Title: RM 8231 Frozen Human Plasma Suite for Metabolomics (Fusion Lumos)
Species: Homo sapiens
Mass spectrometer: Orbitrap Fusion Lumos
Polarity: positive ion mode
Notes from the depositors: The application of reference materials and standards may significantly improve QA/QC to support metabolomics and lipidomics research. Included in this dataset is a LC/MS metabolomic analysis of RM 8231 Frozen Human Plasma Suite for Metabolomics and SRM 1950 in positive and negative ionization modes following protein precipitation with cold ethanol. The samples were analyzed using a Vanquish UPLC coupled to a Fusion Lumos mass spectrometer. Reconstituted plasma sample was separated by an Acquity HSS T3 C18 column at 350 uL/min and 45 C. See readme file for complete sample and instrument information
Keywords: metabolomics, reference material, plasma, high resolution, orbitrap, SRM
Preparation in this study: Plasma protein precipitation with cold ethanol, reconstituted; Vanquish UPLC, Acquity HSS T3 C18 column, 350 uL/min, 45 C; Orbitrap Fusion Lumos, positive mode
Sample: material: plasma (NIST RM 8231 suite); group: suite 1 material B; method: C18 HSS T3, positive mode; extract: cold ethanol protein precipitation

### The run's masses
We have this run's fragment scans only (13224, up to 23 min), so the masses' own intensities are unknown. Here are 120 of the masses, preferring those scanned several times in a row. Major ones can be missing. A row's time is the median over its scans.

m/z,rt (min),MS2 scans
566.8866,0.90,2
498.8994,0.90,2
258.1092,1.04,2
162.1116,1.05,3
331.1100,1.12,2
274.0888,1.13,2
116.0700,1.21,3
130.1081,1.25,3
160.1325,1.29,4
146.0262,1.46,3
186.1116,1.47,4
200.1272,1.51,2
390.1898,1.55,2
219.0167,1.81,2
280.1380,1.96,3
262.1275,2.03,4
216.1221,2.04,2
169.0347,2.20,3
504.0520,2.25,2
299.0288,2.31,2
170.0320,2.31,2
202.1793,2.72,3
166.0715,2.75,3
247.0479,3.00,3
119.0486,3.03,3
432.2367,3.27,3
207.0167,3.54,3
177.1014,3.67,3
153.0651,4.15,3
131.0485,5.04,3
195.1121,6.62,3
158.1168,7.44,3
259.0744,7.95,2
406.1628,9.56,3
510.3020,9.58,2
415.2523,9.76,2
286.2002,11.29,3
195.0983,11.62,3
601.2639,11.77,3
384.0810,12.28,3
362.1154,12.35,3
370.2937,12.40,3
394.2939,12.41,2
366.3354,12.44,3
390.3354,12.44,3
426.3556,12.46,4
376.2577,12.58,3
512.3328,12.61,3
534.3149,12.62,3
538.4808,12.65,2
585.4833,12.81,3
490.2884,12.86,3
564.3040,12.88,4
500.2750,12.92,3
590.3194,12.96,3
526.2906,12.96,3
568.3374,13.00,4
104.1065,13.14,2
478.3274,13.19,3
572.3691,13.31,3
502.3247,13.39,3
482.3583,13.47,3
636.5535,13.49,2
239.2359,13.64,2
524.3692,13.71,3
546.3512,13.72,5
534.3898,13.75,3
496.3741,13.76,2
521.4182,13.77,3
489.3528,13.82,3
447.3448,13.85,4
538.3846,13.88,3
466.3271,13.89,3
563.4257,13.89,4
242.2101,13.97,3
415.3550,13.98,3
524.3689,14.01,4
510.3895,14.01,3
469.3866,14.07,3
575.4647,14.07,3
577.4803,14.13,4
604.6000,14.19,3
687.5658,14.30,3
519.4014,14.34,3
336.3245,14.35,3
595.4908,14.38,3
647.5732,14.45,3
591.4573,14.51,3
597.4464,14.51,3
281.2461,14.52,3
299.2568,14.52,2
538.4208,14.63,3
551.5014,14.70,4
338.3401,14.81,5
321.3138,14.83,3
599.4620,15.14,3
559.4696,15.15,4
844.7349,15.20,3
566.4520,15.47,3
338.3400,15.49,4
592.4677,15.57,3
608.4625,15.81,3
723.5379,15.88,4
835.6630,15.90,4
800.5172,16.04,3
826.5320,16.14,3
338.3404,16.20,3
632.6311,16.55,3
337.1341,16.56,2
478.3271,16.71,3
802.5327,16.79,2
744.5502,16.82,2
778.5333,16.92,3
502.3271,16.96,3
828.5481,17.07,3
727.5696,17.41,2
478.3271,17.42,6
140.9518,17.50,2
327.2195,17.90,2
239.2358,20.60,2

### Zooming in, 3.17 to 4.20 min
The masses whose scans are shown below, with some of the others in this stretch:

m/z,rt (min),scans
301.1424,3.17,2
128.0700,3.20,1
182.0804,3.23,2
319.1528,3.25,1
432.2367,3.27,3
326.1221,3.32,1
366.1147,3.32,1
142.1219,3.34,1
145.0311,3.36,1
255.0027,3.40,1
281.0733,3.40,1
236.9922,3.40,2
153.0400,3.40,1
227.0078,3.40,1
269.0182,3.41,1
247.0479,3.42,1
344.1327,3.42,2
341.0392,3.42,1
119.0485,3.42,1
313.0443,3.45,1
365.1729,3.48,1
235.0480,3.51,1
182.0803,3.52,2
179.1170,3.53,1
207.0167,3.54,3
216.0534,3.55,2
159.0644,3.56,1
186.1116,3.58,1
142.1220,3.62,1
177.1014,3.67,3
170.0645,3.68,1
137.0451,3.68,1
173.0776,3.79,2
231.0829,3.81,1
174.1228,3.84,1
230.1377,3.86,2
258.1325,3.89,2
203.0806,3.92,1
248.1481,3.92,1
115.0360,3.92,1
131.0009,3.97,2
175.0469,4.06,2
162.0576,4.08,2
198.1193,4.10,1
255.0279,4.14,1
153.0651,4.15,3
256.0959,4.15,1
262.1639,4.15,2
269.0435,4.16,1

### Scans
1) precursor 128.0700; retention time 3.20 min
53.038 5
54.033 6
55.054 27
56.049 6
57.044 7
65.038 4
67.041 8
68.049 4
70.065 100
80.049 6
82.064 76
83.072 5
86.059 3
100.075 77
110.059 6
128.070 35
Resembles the [M+H]+ spectrum of 4-Hydroxy-2,5-Dimethylfuran-3(2h)-One (CC1=C(O)C(=O)C(C)O1, m/z 129.0546); the precursor differs by +HN -O. So [M+H]+ of C6H9NO2. The link is tentative.

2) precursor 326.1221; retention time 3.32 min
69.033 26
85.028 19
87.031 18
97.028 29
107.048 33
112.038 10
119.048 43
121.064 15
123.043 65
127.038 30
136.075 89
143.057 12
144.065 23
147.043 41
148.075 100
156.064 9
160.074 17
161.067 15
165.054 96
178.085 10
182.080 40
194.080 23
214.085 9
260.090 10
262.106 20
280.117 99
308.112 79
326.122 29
The ion is C15H20NO7+. Confidence 1.00. Class: Carboxylic acids and derivatives.

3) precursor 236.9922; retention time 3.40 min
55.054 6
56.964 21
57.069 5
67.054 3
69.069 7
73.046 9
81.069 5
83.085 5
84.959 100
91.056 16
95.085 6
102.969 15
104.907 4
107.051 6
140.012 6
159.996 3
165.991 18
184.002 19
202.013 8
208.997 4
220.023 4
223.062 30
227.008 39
Unknown.

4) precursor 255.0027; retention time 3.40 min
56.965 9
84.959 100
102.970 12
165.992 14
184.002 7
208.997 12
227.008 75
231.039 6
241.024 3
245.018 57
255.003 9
Likely calcium adduct ion: CaC6H7N4O5+. Confidence 0.59.

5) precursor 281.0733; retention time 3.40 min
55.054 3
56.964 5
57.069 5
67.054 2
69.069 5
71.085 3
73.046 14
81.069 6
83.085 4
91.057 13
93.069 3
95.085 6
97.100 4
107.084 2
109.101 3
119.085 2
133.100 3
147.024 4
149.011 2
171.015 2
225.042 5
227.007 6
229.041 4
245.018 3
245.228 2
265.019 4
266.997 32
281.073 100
Likely siloxane background ion. Confidence 0.95.

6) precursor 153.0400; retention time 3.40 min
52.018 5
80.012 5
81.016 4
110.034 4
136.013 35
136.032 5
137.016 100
The ion is C5H5N4O2+. Much of the strong signal is not assigned to this ion.

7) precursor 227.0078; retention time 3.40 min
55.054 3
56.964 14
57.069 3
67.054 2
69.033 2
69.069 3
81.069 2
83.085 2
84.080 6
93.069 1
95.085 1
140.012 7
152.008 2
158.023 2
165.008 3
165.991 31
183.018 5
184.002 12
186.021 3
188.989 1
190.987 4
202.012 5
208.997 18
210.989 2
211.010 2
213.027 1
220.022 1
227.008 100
Likely metal adduct ion. Confidence 0.53.

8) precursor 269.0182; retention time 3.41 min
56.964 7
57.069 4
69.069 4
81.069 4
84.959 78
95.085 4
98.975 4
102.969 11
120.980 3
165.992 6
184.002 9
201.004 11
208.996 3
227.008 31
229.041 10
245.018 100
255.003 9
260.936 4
Likely calcium adduct ion: CaC7H9N4O5+. Confidence 0.55.

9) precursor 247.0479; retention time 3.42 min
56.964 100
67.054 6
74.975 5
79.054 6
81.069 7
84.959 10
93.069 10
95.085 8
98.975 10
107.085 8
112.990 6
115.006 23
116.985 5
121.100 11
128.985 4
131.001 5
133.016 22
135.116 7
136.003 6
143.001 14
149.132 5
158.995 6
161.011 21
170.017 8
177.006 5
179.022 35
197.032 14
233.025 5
Likely calcium adduct ion: CaC8H15O6+. Confidence 0.59.

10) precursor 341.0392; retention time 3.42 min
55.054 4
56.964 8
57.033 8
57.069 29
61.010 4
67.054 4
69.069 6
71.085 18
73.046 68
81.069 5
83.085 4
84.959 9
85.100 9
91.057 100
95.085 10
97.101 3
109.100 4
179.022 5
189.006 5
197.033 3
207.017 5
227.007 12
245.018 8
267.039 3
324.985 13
Fragments with one fitting formula: 95.085 C7H11+, 85.100 C6H13+, 71.085 C5H11+, 57.069 C4H9+, 57.033 C3H5O+.

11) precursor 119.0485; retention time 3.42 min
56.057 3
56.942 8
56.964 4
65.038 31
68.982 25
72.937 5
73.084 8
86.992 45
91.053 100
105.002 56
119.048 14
The ion is C8H7O+. Possibly formed in the source. Confidence 0.97.

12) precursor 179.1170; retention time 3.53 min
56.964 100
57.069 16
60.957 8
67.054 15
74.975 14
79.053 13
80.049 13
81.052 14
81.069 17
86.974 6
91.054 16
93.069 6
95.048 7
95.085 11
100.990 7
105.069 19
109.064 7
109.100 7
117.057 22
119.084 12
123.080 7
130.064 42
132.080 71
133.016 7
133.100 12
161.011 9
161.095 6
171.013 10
The ion is C10H15N2O+. Confidence 0.99. Class: Pyridines and derivatives.

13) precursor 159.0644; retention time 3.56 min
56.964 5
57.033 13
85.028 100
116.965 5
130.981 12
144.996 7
C7H11O4+; most likely C7H10O4 as [M+H]+. No structure assigned. Confidence 0.91.

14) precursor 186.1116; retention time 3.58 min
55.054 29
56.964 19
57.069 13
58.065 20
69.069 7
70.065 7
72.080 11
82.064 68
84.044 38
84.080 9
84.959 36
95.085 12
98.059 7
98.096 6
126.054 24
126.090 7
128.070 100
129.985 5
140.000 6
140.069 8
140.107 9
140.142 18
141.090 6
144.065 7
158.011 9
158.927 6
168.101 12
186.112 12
The ion is C9H16NO3+. Confidence 1.00.

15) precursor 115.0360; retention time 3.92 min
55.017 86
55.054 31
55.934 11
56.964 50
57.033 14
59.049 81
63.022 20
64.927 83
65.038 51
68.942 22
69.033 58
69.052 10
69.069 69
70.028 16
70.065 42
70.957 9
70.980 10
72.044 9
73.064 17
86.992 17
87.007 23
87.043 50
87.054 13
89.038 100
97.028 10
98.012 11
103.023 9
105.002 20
Fragments with one fitting formula: 70.028 C3H4NO+, 59.049 C3H7O+.

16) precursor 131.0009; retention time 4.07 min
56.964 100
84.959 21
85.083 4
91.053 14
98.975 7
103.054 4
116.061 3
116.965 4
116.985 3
Likely calcium adduct ion: CaC3H7O3+. Confidence 0.85.

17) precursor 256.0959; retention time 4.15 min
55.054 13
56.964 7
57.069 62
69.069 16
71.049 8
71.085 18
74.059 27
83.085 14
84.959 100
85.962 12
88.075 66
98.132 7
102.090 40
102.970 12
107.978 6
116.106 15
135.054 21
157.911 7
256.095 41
Fragments with one fitting formula: 102.090 C5H12NO+, 88.075 C4H10NO+, 74.059 C3H8NO+, 71.085 C5H11+, 57.069 C4H9+.

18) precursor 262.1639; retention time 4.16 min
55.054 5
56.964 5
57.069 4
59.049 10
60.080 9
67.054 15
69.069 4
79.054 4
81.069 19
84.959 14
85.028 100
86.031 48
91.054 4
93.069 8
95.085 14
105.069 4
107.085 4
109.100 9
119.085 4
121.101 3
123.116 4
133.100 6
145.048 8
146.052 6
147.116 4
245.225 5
Lipid: CAR 5:0;O (C12H23NO5, [M+H]+).

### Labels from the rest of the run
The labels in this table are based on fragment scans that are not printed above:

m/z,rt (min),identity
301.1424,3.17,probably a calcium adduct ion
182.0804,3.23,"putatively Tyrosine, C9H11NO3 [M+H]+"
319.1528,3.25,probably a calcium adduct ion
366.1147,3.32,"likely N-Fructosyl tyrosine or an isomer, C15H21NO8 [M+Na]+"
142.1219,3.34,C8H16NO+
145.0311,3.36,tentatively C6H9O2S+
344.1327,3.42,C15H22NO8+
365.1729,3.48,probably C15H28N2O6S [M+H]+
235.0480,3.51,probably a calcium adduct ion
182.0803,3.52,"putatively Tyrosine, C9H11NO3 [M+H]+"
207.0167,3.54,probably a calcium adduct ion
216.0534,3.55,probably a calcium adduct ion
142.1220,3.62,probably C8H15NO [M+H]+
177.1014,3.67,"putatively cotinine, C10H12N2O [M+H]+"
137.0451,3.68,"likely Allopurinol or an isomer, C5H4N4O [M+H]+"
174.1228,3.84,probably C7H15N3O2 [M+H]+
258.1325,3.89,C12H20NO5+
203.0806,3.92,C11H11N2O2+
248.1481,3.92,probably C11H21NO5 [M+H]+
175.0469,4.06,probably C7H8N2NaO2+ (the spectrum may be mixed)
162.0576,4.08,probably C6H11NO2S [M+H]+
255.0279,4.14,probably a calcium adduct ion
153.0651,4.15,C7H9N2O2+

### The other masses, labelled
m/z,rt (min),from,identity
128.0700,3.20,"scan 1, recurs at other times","probably C6H9NO2 [M+H]+ (perhaps background, or a peak's tail)"
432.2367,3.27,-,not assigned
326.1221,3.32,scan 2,C15H20NO7+
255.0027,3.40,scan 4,probably a calcium adduct ion
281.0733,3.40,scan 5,probably a siloxane background ion
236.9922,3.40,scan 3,not assigned
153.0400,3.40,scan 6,probably C5H5N4O2+ (the spectrum may be mixed)
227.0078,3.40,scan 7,probably a metal adduct ion
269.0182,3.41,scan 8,probably a calcium adduct ion
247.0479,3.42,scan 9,probably a calcium adduct ion
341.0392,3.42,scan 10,not assigned
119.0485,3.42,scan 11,C8H7O+
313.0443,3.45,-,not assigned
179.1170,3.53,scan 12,C10H15N2O+
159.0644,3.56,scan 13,probably C7H10O4 [M+H]+
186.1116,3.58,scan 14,C9H16NO3+
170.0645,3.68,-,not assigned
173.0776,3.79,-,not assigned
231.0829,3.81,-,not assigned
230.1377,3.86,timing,probably [M+H-H2O]+ of the molecule that gives 248.1481 (C11H21NO5)
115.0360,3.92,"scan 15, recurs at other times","not assigned (perhaps background, or a peak's tail)"
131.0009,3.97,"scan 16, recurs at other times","probably a calcium adduct ion (perhaps background, or a peak's tail)"
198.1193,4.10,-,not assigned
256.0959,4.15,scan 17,not assigned
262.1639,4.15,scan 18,"CAR 5:0;O, C12H23NO5 [M+H]+"
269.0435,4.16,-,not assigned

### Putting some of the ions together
- At 3.92 min, 2 masses probably come from one molecule, C11H21NO5: 248.1481 [M+H]+ and 230.1377 [M+H-H2O]+.